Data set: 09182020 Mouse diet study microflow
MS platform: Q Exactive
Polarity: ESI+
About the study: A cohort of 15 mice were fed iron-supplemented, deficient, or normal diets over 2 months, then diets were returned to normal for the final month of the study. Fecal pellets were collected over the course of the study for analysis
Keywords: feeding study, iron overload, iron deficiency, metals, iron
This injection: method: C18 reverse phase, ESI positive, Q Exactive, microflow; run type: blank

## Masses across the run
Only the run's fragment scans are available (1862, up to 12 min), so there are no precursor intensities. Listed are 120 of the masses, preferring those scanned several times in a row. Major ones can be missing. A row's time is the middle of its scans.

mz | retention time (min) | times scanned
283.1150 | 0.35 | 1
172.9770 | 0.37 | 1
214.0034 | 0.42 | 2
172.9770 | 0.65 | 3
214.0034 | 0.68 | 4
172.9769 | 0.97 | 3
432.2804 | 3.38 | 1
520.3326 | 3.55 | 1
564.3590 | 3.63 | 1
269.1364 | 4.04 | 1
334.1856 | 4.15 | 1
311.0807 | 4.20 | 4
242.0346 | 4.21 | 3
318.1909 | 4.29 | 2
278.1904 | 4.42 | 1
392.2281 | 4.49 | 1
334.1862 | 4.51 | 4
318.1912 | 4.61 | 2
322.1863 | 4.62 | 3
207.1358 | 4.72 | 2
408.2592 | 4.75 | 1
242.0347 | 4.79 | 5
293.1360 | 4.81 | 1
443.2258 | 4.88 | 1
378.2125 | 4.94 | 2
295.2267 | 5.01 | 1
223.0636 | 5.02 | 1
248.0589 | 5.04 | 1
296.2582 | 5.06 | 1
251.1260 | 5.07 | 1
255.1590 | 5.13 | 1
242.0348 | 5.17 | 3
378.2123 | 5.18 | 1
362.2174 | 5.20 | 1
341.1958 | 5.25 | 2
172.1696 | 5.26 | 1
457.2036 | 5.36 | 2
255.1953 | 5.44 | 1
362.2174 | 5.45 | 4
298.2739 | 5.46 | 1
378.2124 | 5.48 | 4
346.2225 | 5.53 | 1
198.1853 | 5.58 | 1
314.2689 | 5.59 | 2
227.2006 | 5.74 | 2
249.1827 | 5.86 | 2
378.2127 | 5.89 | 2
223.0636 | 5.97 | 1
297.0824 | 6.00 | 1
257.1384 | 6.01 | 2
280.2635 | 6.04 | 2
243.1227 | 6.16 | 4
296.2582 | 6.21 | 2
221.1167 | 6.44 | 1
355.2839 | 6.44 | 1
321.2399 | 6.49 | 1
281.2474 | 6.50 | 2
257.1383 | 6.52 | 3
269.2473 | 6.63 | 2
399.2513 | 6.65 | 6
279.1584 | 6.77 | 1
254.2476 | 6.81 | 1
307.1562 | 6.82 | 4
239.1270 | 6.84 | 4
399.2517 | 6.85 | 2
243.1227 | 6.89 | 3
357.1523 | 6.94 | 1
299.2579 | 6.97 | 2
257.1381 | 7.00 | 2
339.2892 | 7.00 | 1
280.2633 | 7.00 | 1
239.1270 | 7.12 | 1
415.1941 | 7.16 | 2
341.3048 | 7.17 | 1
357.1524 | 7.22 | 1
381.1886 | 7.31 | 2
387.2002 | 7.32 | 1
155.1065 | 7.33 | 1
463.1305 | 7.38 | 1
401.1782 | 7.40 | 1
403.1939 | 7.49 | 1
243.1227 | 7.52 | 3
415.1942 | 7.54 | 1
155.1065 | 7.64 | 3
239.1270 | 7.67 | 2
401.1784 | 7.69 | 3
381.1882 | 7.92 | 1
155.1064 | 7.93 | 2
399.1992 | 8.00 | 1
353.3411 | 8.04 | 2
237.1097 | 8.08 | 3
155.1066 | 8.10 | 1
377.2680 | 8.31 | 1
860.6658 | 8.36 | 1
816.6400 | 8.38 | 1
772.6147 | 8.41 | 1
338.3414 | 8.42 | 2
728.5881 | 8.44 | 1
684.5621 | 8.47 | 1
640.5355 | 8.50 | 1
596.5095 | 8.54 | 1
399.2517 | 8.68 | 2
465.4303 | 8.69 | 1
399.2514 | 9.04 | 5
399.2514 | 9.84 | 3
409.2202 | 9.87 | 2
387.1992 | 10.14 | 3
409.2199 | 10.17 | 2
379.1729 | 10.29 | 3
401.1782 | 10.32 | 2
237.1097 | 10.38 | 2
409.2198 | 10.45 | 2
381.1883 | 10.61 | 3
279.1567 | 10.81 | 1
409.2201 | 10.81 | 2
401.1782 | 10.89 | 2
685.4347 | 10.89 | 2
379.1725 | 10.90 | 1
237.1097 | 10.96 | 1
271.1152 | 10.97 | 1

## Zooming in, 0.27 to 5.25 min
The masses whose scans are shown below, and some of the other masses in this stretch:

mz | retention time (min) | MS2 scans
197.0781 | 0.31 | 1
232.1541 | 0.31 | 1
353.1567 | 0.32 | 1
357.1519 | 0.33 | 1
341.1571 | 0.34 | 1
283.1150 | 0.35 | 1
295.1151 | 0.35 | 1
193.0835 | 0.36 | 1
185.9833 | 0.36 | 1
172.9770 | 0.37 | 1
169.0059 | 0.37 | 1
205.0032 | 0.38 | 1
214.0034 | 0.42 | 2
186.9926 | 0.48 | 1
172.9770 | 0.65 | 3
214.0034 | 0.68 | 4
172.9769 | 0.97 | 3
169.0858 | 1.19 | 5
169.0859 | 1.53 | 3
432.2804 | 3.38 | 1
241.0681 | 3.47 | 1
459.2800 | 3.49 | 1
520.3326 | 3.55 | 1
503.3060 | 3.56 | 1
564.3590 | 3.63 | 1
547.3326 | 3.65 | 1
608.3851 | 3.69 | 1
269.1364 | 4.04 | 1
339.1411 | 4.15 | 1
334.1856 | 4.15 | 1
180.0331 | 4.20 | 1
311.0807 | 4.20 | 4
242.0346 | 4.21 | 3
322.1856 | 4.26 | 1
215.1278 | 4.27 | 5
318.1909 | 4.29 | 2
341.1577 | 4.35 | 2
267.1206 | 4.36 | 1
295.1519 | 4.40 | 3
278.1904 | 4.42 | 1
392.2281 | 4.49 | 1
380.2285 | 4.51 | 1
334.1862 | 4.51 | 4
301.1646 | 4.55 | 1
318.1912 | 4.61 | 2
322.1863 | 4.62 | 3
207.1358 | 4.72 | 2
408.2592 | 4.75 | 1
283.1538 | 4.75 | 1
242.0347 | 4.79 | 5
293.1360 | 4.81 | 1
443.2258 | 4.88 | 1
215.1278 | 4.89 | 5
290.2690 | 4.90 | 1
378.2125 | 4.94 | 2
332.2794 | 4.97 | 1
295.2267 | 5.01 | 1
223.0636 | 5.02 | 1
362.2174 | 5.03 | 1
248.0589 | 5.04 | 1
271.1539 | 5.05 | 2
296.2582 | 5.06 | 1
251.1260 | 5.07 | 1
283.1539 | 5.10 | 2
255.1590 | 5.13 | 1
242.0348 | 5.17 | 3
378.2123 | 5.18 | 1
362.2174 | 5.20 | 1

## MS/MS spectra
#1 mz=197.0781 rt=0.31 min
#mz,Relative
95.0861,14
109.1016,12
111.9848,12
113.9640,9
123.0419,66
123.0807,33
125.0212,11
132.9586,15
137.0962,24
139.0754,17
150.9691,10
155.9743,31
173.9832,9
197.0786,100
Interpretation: Likely formula C8H14O4 ([M+Na]+, ion C8H14NaO4+).
Annotated peaks:
m/z 197.0786 C8H14NaO4+ (precursor)
m/z 139.0754 C8H11O2+
m/z 125.0212 C4H6NaO3+ (loss of C4H8O)
m/z 95.0861 C7H11+

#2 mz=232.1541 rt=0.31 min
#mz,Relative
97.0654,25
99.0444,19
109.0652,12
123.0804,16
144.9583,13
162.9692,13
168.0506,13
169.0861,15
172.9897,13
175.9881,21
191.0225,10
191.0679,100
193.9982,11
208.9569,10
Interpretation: Best ion formula, uncertain: C11H22NO4+. Much of the strong signal is not assigned to this ion.

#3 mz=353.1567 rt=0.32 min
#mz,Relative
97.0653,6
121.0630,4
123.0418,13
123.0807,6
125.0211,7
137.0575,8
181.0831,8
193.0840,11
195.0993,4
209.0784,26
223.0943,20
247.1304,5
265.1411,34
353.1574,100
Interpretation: Best ion formula, uncertain: C16H26NaO7+. The call may need more than this one scan.
Annotated peaks:
m/z 353.1574 C16H26NaO7+ (precursor)
m/z 265.1411 C13H22NaO4+ (loss of C3H4O3)
m/z 247.1304 C13H20NaO3+
m/z 223.0943 C10H16NaO4+
m/z 209.0784 C9H14NaO4+
m/z 195.0993 C9H16NaO3+
m/z 193.0840 C9H14NaO3+
m/z 125.0211 C4H6NaO3+
m/z 121.0630 C6H10NaO+
m/z 97.0653 C6H9O+

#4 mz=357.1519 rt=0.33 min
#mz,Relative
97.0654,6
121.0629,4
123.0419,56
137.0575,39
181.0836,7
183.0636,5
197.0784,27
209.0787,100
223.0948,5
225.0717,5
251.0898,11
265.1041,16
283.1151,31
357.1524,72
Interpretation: Likely formula C15H26O8 ([M+Na]+, ion C15H26NaO8+).
Annotated peaks:
m/z 357.1524 C15H26NaO8+ (precursor)
m/z 251.0898 C11H16NaO5+
m/z 223.0948 C10H16NaO4+
m/z 209.0787 C9H14NaO4+
m/z 197.0784 C8H14NaO4+
m/z 183.0636 C7H12NaO4+
m/z 181.0836 C8H14NaO3+
m/z 121.0629 C6H10NaO+
m/z 97.0654 C6H9O+

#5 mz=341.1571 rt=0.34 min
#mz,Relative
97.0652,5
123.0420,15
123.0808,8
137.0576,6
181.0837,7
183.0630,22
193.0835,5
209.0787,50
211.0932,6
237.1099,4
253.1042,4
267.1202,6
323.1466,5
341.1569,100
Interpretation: Likely formula C15H26O7 ([M+Na]+, ion C15H26NaO7+).
Annotated peaks:
m/z 341.1569 C15H26NaO7+ (precursor)
m/z 323.1466 C15H24NaO6+ (loss of H2O)
m/z 237.1099 C11H18NaO4+
m/z 209.0787 C9H14NaO4+
m/z 193.0835 C9H14NaO3+
m/z 183.0630 C7H12NaO4+
m/z 181.0837 C8H14NaO3+
m/z 97.0652 C6H9O+

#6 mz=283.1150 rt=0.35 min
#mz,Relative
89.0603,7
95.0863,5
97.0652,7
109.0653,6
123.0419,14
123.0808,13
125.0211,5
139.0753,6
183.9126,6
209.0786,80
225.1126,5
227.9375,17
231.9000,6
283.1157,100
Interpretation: Likely formula C12H20O6 ([M+Na]+, ion C12H20NaO6+).
Annotated peaks:
m/z 283.1157 C12H20NaO6+ (precursor)
m/z 225.1126 C12H17O4+
m/z 209.0786 C9H14NaO4+ (loss of C3H6O2)
m/z 139.0753 C8H11O2+
m/z 125.0211 C4H6NaO3+
m/z 109.0653 C7H9O+
m/z 97.0652 C6H9O+
m/z 95.0863 C7H11+
m/z 89.0603 C4H9O2+

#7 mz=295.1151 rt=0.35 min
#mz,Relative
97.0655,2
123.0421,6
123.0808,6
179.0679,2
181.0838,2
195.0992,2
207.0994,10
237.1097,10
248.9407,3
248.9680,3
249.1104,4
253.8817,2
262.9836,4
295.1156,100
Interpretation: Composition C13H20NaO6+; not identified further.
Annotated peaks:
m/z 295.1156 C13H20NaO6+ (precursor)
m/z 249.1104 C12H18NaO4+ (loss of CH2O2)
m/z 237.1097 C11H18NaO4+ (loss of C2H2O2)
m/z 207.0994 C10H16NaO3+ (loss of C3H4O3)
m/z 195.0992 C9H16NaO3+
m/z 181.0838 C8H14NaO3+
m/z 179.0679 C8H12NaO3+
m/z 97.0655 C6H9O+

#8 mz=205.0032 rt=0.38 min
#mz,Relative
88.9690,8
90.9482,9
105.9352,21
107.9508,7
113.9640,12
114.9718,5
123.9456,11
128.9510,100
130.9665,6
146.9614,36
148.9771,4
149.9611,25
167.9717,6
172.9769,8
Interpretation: Reads as inorganic or metal-containing ion.

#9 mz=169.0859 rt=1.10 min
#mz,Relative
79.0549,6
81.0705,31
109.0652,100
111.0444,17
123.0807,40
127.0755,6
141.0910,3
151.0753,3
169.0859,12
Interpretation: Likely formula C9H12O3 ([M+H]+, ion C9H13O3+).
Structure candidates for C9H12O3 [M+H]+, most likely first:
3-methyl-2-(3-oxobutyl)-2H-furan-5-one, CC(=O)CCC1OC(=O)C=C1C 0.27
3,5-dimethyl-5-(2-oxopropyl)furan-2-one, CC(=O)CC1(C)C=C(C)C(=O)O1 0.14
CC(=O)CCC1=C(C)COC1=O (in silico) 0.05
not listed 0.54
Annotated peaks:
m/z 169.0859 C9H13O3+ (precursor)
m/z 127.0755 C7H11O2+ (loss of C2H2O)
m/z 111.0444 C6H7O2+ (loss of C3H6O)
m/z 109.0652 C7H9O+ (loss of C2H4O2)
m/z 81.0705 C6H9+ (loss of C3H4O3)
m/z 79.0549 C6H7+ (loss of C3H6O3)

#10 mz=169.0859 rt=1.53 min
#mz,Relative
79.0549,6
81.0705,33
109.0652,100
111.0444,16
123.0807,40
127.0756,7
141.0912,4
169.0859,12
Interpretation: Likely formula C9H12O3 ([M+H]+, ion C9H13O3+).
Structure candidates for C9H12O3 [M+H]+, most likely first:
3-methyl-2-(3-oxobutyl)-2H-furan-5-one, CC(=O)CCC1OC(=O)C=C1C 0.27
3,5-dimethyl-5-(2-oxopropyl)furan-2-one, CC(=O)CC1(C)C=C(C)C(=O)O1 0.14
CC(=O)CCC1=C(C)COC1=O (in silico) 0.05
not listed 0.54
Annotated peaks:
m/z 169.0859 C9H13O3+ (precursor)
m/z 127.0756 C7H11O2+ (loss of C2H2O)
m/z 111.0444 C6H7O2+ (loss of C3H6O)
m/z 109.0652 C7H9O+ (loss of C2H4O2)
m/z 81.0705 C6H9+ (loss of C3H4O3)
m/z 79.0549 C6H7+ (loss of C3H6O3)

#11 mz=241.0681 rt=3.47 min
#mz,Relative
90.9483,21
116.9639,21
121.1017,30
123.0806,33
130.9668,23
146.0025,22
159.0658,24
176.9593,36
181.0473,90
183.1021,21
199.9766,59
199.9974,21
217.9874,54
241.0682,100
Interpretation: Best ion formula, uncertain: C9H14NaO6+.

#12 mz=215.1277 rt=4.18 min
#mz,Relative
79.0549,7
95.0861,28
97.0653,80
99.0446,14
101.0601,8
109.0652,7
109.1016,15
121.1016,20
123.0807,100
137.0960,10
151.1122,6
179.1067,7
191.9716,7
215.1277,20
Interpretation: Likely formula C11H18O4 ([M+H]+, ion C11H19O4+).
Annotated peaks:
m/z 215.1277 C11H19O4+ (precursor)
m/z 179.1067 C11H15O2+ (loss of 2 H2O)
m/z 151.1122 C10H15O+ (loss of CH2O2 + H2O)
m/z 109.1016 C8H13+
m/z 109.0652 C7H9O+
m/z 101.0601 C5H9O2+
m/z 99.0446 C5H7O2+
m/z 97.0653 C6H9O+
m/z 95.0861 C7H11+
m/z 79.0549 C6H7+

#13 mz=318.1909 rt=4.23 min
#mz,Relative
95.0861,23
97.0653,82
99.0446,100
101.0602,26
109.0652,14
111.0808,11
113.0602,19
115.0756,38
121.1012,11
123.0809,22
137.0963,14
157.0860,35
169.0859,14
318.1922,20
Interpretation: Likely formula C15H24O6 ([M+NH4]+, ion C15H28NO6+).
Structure candidates for C15H24O6 [M+NH4]+, most likely first:
CC=COC1C(C2COC(C)(C)O2)OC2OC(C)(C)OC21 0.11
not listed 0.89
Annotated peaks:
m/z 318.1922 C15H28NO6+ (precursor)
m/z 169.0859 C9H13O3+
m/z 157.0860 C8H13O3+
m/z 115.0756 C6H11O2+
m/z 113.0602 C6H9O2+
m/z 111.0808 C7H11O+
m/z 109.0652 C7H9O+
m/z 101.0602 C5H9O2+
m/z 99.0446 C5H7O2+
m/z 97.0653 C6H9O+
m/z 95.0861 C7H11+

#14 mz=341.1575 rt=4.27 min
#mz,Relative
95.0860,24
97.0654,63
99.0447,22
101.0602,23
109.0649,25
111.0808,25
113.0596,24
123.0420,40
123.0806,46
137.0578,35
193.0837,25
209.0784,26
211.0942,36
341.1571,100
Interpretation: Likely formula C15H26O7 ([M+Na]+, ion C15H26NaO7+).
Annotated peaks:
m/z 341.1571 C15H26NaO7+ (precursor)
m/z 211.0942 C9H16NaO4+
m/z 209.0784 C9H14NaO4+
m/z 193.0837 C9H14NaO3+
m/z 113.0596 C6H9O2+
m/z 111.0808 C7H11O+
m/z 109.0649 C7H9O+
m/z 101.0602 C5H9O2+
m/z 99.0447 C5H7O2+
m/z 97.0654 C6H9O+
m/z 95.0860 C7H11+

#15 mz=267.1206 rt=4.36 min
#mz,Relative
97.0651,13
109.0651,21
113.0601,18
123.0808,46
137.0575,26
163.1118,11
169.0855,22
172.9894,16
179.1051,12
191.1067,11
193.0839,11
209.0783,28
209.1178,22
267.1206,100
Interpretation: Likely formula C12H20O5 ([M+Na]+, ion C12H20NaO5+). This scan alone may not settle the call.
Annotated peaks:
m/z 267.1206 C12H20NaO5+ (precursor)
m/z 209.1178 C12H17O3+
m/z 209.0783 C9H14NaO4+ (loss of C3H6O)
m/z 193.0839 C9H14NaO3+ (loss of C3H6O2)
m/z 191.1067 C12H15O2+
m/z 179.1051 C9H16NaO2+ (loss of C3H4O3)
m/z 163.1118 C11H15O+
m/z 113.0601 C6H9O2+
m/z 109.0651 C7H9O+
m/z 97.0651 C6H9O+

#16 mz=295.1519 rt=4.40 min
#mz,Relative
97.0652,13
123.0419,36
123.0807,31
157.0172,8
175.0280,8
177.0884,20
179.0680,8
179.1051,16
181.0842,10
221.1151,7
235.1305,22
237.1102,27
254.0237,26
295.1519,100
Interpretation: Likely formula C14H24O5 ([M+Na]+, ion C14H24NaO5+).
Annotated peaks:
m/z 295.1519 C14H24NaO5+ (precursor)
m/z 237.1102 C11H18NaO4+ (loss of C3H6O)
m/z 235.1305 C12H20NaO3+ (loss of C2H4O2)
m/z 221.1151 C11H18NaO3+ (loss of C3H6O2)
m/z 181.0842 C8H14NaO3+
m/z 179.1051 C9H16NaO2+
m/z 179.0680 C8H12NaO3+
m/z 177.0884 C9H14NaO2+
m/z 97.0652 C6H9O+

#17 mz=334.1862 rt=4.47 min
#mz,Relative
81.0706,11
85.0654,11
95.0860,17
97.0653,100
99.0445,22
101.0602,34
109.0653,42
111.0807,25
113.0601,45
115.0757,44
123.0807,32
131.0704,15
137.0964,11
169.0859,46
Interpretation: Likely formula C15H24O7 ([M+NH4]+, ion C15H28NO7+).
Annotated peaks:
m/z 169.0859 C9H13O3+
m/z 131.0704 C6H11O3+
m/z 115.0757 C6H11O2+
m/z 113.0601 C6H9O2+
m/z 111.0807 C7H11O+
m/z 109.0653 C7H9O+
m/z 101.0602 C5H9O2+
m/z 99.0445 C5H7O2+
m/z 97.0653 C6H9O+
m/z 95.0860 C7H11+
m/z 85.0654 C5H9O+
m/z 81.0706 C6H9+

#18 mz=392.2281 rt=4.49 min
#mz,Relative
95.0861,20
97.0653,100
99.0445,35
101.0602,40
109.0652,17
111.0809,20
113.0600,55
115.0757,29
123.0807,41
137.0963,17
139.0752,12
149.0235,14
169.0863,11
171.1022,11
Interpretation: Likely formula C18H30O8 ([M+NH4]+, ion C18H34NO8+).
Structure candidates for C18H30O8 [M+NH4]+, most likely first:
CC(OCC1CO1)C(OCC1CO1)C(OCC1CO1)C(C)OCC1CO1 0.07
C(OCC(COCC1CO1)C(COCC1CO1)COCC1CO1)C1CO1 0.04
not listed 0.89
Annotated peaks:
m/z 171.1022 C9H15O3+
m/z 169.0863 C9H13O3+
m/z 149.0235 C8H5O3+
m/z 139.0752 C8H11O2+
m/z 115.0757 C6H11O2+
m/z 113.0600 C6H9O2+
m/z 111.0809 C7H11O+
m/z 109.0652 C7H9O+
m/z 101.0602 C5H9O2+
m/z 99.0445 C5H7O2+
m/z 97.0653 C6H9O+
m/z 95.0861 C7H11+

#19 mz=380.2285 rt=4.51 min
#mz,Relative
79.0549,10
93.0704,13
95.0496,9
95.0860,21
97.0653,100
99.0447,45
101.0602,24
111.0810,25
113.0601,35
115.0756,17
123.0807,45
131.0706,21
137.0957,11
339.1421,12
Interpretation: Likely formula C17H30O8 ([M+NH4]+, ion C17H34NO8+).
Annotated peaks:
m/z 131.0706 C6H11O3+
m/z 115.0756 C6H11O2+
m/z 113.0601 C6H9O2+
m/z 111.0810 C7H11O+
m/z 101.0602 C5H9O2+
m/z 99.0447 C5H7O2+
m/z 97.0653 C6H9O+
m/z 95.0860 C7H11+
m/z 95.0496 C6H7O+
m/z 93.0704 C7H9+
m/z 79.0549 C6H7+

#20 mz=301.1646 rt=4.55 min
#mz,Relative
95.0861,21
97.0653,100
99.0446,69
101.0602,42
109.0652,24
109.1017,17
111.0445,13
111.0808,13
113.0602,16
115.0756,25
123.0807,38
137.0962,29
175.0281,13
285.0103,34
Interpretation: Composition C15H25O6+; not identified further.
Annotated peaks:
m/z 115.0756 C6H11O2+
m/z 113.0602 C6H9O2+
m/z 111.0808 C7H11O+
m/z 111.0445 C6H7O2+
m/z 109.1017 C8H13+
m/z 109.0652 C7H9O+
m/z 101.0602 C5H9O2+
m/z 99.0446 C5H7O2+
m/z 97.0653 C6H9O+
m/z 95.0861 C7H11+

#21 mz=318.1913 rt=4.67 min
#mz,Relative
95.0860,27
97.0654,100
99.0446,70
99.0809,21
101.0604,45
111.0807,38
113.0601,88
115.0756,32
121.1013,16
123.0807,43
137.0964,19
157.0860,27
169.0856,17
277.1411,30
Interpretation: Likely formula C15H24O6 ([M+NH4]+, ion C15H28NO6+).
Annotated peaks:
m/z 169.0856 C9H13O3+
m/z 157.0860 C8H13O3+
m/z 115.0756 C6H11O2+
m/z 113.0601 C6H9O2+
m/z 111.0807 C7H11O+
m/z 101.0604 C5H9O2+
m/z 99.0809 C6H11O+
m/z 99.0446 C5H7O2+
m/z 97.0654 C6H9O+
m/z 95.0860 C7H11+

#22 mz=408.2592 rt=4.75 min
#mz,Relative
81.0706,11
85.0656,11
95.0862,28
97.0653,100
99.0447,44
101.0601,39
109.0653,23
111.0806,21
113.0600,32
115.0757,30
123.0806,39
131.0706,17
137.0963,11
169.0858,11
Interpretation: Likely formula C19H34O8 ([M+NH4]+, ion C19H38NO8+).
Annotated peaks:
m/z 169.0858 C9H13O3+
m/z 131.0706 C6H11O3+
m/z 115.0757 C6H11O2+
m/z 113.0600 C6H9O2+
m/z 111.0806 C7H11O+
m/z 109.0653 C7H9O+
m/z 101.0601 C5H9O2+
m/z 99.0447 C5H7O2+
m/z 97.0653 C6H9O+
m/z 95.0862 C7H11+
m/z 85.0656 C5H9O+
m/z 81.0706 C6H9+

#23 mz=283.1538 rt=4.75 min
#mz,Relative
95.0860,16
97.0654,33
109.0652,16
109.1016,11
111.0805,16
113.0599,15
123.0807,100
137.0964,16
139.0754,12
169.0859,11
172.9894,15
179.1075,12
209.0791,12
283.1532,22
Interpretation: Composition C15H23O5+; not identified further.
Annotated peaks:
m/z 283.1532 C15H23O5+ (precursor)
m/z 179.1075 C11H15O2+
m/z 169.0859 C9H13O3+
m/z 139.0754 C8H11O2+
m/z 113.0599 C6H9O2+
m/z 111.0805 C7H11O+
m/z 109.1016 C8H13+
m/z 109.0652 C7H9O+
m/z 97.0654 C6H9O+
m/z 95.0860 C7H11+

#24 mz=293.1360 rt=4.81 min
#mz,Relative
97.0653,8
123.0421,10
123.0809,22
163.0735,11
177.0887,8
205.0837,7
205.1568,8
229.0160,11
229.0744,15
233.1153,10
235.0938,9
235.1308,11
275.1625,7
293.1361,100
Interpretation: Best ion formula, uncertain: C14H22NaO5+.
Annotated peaks:
m/z 293.1361 C14H22NaO5+ (precursor)
m/z 235.1308 C12H20NaO3+ (loss of C2H2O2)
m/z 233.1153 C12H18NaO3+ (loss of C2H4O2)
m/z 205.1568 C12H22NaO+ (loss of C2O4)
m/z 205.0837 C10H14NaO3+ (loss of C4H8O2)
m/z 177.0887 C9H14NaO2+
m/z 163.0735 C8H12NaO2+
m/z 97.0653 C6H9O+

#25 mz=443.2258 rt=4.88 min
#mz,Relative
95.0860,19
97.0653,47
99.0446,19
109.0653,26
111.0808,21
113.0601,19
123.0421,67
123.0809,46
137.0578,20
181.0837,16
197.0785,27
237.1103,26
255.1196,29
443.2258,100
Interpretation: Low-mass fragments fit 113.0601 C6H9O2+, 111.0808 C7H11O+, 109.0653 C7H9O+, 99.0446 C5H7O2+, 97.0653 C6H9O+, 95.0860 C7H11+.

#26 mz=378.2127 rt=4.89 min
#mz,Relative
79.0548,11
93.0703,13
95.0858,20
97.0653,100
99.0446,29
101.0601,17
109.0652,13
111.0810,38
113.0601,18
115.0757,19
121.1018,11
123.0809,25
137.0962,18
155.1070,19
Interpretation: Composition C17H32NO8+; not identified further.
Structure candidates for C17H28O8 [M+NH4]+, most likely first:
C(OCC(COCC1CO1)(COCC1CO1)COCC1CO1)C1CO1 0.25
not listed 0.75
Annotated peaks:
m/z 155.1070 C9H15O2+
m/z 115.0757 C6H11O2+
m/z 113.0601 C6H9O2+
m/z 111.0810 C7H11O+
m/z 109.0652 C7H9O+
m/z 101.0601 C5H9O2+
m/z 99.0446 C5H7O2+
m/z 97.0653 C6H9O+
m/z 95.0858 C7H11+
m/z 93.0703 C7H9+
m/z 79.0548 C6H7+

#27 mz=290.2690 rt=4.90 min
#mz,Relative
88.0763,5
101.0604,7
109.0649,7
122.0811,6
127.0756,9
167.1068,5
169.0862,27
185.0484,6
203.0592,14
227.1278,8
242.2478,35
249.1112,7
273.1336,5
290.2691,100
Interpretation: Likely formula C16H35NO3 ([M+H]+, ion C16H36NO3+).
Structure candidates for C16H35NO3 [M+H]+, most likely first:
N,N-bis(2-hydroxyethyl)dodecan-1-amine oxide, CCCCCCCCCCCC[N+]([O-])(CCO)CCO 0.20
not listed 0.80
Annotated peaks:
m/z 290.2691 C16H36NO3+ (precursor)
m/z 242.2478 C15H32NO+ (loss of CH4O2)
m/z 127.0756 C7H11O2+
m/z 122.0811 C4H12NO3+
m/z 109.0649 C7H9O+
m/z 101.0604 C5H9O2+
m/z 88.0763 C4H10NO+

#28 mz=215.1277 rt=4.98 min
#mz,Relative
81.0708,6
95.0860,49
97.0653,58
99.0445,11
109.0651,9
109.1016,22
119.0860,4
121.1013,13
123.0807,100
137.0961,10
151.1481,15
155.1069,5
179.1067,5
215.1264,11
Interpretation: Likely formula C11H18O4 ([M+H]+, ion C11H19O4+).
Annotated peaks:
m/z 215.1264 C11H19O4+ (precursor)
m/z 179.1067 C11H15O2+ (loss of 2 H2O)
m/z 155.1069 C9H15O2+ (loss of C2H4O2)
m/z 119.0860 C9H11+
m/z 109.1016 C8H13+
m/z 109.0651 C7H9O+
m/z 99.0445 C5H7O2+
m/z 97.0653 C6H9O+
m/z 95.0860 C7H11+
m/z 81.0708 C6H9+

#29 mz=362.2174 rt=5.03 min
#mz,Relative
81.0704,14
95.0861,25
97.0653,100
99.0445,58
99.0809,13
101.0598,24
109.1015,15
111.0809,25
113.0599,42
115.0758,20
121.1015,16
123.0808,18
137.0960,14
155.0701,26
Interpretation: Likely formula C17H28O7 ([M+NH4]+, ion C17H32NO7+).
Annotated peaks:
m/z 155.0701 C8H11O3+
m/z 115.0758 C6H11O2+
m/z 113.0599 C6H9O2+
m/z 111.0809 C7H11O+
m/z 109.1015 C8H13+
m/z 101.0598 C5H9O2+
m/z 99.0809 C6H11O+
m/z 99.0445 C5H7O2+
m/z 97.0653 C6H9O+
m/z 95.0861 C7H11+
m/z 81.0704 C6H9+

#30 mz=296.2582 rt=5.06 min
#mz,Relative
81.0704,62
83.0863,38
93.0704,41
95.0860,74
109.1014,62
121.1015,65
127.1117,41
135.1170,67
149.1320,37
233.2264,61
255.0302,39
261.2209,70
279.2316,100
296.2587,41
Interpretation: Composition C18H34NO2+; not identified further.
Annotated peaks:
m/z 296.2587 C18H34NO2+ (precursor)
m/z 233.2264 C17H29+ (loss of CH5NO2)
m/z 149.1320 C11H17+
m/z 135.1170 C10H15+
m/z 127.1117 C8H15O+
m/z 109.1014 C8H13+
m/z 95.0860 C7H11+
m/z 93.0704 C7H9+
m/z 83.0863 C6H11+
m/z 81.0704 C6H9+

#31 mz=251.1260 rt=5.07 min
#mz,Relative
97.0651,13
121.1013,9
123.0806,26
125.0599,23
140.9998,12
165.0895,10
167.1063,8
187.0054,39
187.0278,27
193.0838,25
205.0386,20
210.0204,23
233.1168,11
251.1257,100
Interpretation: Precursor loses H2O to 233.1168. Low-mass fragments fit 125.0599 C7H9O2+, 97.0651 C6H9O+.

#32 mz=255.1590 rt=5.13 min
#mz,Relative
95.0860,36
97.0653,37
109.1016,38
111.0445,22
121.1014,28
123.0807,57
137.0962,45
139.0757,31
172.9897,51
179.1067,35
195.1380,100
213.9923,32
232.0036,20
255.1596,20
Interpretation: Likely formula C14H22O4 ([M+H]+, ion C14H23O4+).
Annotated peaks:
m/z 255.1596 C14H23O4+ (precursor)
m/z 195.1380 C12H19O2+ (loss of C2H4O2)
m/z 179.1067 C11H15O2+ (loss of C3H8O2)
m/z 139.0757 C8H11O2+
m/z 111.0445 C6H7O2+
m/z 109.1016 C8H13+
m/z 97.0653 C6H9O+
m/z 95.0860 C7H11+

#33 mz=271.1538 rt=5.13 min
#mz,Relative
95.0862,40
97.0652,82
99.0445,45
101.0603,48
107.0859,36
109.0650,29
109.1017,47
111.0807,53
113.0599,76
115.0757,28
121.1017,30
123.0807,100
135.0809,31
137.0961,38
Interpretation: Best ion formula, uncertain: C14H23O5+.
Annotated peaks:
m/z 135.0809 C9H11O+
m/z 115.0757 C6H11O2+
m/z 113.0599 C6H9O2+
m/z 111.0807 C7H11O+
m/z 109.1017 C8H13+
m/z 109.0650 C7H9O+
m/z 107.0859 C8H11+
m/z 101.0603 C5H9O2+
m/z 99.0445 C5H7O2+
m/z 97.0652 C6H9O+
m/z 95.0862 C7H11+

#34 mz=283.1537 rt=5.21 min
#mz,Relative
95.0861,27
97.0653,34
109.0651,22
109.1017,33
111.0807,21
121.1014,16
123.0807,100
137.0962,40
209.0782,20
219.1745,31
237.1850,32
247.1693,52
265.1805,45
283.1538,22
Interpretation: Likely formula C15H22O5 ([M+H]+, ion C15H23O5+).
Structure candidates for C15H22O5 [M+H]+, most likely first:
artemisinin, CC1CCC2C(C)C(=O)OC3OC4(C)CCC1C32OO4 0.27
CC(C=CC1(O)C2(C)COC1(C)CC(O)C2)=CC(=O)O 0.06
CC1CCC23OOC(C)(O2)C2OC3(C1)C(C)C(=O)C2C 0.06
3,4-dimethyl-5-carboxyethyl-2-furanhexanoic acid, Cc1c(CCCCCC(=O)O)oc(CCC(=O)O)c1C 0.03
not listed 0.58
Annotated peaks:
m/z 283.1538 C15H23O5+ (precursor)
m/z 111.0807 C7H11O+
m/z 109.1017 C8H13+
m/z 109.0651 C7H9O+
m/z 97.0653 C6H9O+
m/z 95.0861 C7H11+

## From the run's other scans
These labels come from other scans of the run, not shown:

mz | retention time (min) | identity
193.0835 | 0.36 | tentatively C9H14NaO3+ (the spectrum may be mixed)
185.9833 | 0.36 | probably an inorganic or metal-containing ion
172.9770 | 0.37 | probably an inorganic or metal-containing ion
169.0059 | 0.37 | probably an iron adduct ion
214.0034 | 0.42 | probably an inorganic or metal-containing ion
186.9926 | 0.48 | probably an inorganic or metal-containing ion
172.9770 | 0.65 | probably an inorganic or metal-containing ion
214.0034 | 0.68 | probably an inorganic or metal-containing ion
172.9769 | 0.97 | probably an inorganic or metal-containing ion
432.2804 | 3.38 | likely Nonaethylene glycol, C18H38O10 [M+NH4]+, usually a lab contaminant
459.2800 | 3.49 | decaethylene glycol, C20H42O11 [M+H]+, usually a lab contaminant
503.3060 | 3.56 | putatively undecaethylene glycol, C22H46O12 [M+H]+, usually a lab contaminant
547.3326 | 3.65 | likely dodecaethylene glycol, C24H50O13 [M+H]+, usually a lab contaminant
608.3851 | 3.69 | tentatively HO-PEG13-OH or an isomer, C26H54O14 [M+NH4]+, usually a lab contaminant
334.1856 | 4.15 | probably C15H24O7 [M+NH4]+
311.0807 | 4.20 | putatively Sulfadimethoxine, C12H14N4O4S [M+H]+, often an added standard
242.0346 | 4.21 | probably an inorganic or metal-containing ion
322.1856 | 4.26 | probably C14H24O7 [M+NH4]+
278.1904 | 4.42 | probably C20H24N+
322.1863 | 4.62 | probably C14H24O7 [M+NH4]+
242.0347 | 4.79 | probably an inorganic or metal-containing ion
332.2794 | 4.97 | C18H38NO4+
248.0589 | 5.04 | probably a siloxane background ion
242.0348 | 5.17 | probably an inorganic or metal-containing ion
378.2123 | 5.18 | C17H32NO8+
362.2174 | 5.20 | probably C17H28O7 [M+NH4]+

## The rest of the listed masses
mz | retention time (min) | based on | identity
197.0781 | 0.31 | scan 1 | probably C8H14O4 [M+Na]+
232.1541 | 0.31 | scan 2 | tentatively C11H22NO4+ (the spectrum may be mixed)
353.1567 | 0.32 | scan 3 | tentatively C16H26NaO7+
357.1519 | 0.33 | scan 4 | probably C15H26O8 [M+Na]+
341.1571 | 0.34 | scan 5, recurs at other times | probably C15H26O7 [M+Na]+ (perhaps background, or a peak's tail)
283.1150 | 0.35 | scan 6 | probably C12H20O6 [M+Na]+
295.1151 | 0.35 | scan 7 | C13H20NaO6+
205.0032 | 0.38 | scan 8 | probably an inorganic or metal-containing ion
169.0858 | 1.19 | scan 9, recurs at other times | probably C9H12O3 [M+H]+ (perhaps background, or a peak's tail)
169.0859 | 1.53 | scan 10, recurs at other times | probably C9H12O3 [M+H]+ (perhaps background, or a peak's tail)
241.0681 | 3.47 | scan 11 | tentatively C9H14NaO6+
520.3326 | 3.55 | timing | probably [M+NH4]+ of the molecule that gives 503.3060 (putatively undecaethylene glycol), usually a lab contaminant
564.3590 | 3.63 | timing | probably [M+NH4]+ of the molecule that gives 547.3326 (likely dodecaethylene glycol), usually a lab contaminant
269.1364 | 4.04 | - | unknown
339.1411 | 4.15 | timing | probably [M+Na]+ of the molecule that gives 334.1856 (C15H24O7)
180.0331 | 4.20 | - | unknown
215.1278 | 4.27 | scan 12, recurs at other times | probably C11H18O4 [M+H]+ (perhaps background, or a peak's tail)
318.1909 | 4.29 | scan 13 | probably C15H24O6 [M+NH4]+
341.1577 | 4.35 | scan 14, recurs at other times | probably C15H26O7 [M+Na]+ (perhaps background, or a peak's tail)
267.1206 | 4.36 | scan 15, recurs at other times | probably C12H20O5 [M+Na]+ (perhaps background, or a peak's tail)
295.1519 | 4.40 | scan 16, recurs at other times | probably C14H24O5 [M+Na]+ (perhaps background, or a peak's tail)
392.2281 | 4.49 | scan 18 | probably C18H30O8 [M+NH4]+
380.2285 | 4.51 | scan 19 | probably C17H30O8 [M+NH4]+
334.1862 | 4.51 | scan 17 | probably C15H24O7 [M+NH4]+
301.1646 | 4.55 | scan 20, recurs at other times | C15H25O6+ (perhaps background, or a peak's tail)
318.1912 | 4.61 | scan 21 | probably C15H24O6 [M+NH4]+
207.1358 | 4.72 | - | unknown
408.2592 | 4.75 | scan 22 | probably C19H34O8 [M+NH4]+
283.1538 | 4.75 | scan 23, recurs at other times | C15H23O5+ (perhaps background, or a peak's tail)
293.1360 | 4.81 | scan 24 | tentatively C14H22NaO5+
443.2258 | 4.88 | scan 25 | unknown
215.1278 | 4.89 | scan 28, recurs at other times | probably C11H18O4 [M+H]+ (perhaps background, or a peak's tail)
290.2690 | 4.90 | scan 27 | probably C16H35NO3 [M+H]+
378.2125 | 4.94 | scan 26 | C17H32NO8+
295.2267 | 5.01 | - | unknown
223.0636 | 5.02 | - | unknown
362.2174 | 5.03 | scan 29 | probably C17H28O7 [M+NH4]+
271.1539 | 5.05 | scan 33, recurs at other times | tentatively C14H23O5+ (perhaps background, or a peak's tail)
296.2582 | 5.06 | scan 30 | C18H34NO2+
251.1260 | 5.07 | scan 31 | unknown
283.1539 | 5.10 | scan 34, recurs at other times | probably C15H22O5 [M+H]+ (perhaps background, or a peak's tail)
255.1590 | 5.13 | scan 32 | probably C14H22O4 [M+H]+

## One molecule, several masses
- At 3.56 min, 2 masses probably come from one molecule, putatively undecaethylene glycol (C22H46O12), usually a lab contaminant: 503.3060 [M+H]+ and 520.3326 [M+NH4]+.
- At 3.65 min, 2 masses probably come from one molecule, likely dodecaethylene glycol (C24H50O13), usually a lab contaminant: 547.3326 [M+H]+ and 564.3590 [M+NH4]+.
- At 4.15 min, 2 masses probably come from one molecule, C15H24O7: 334.1856 [M+NH4]+ and 339.1411 [M+Na]+.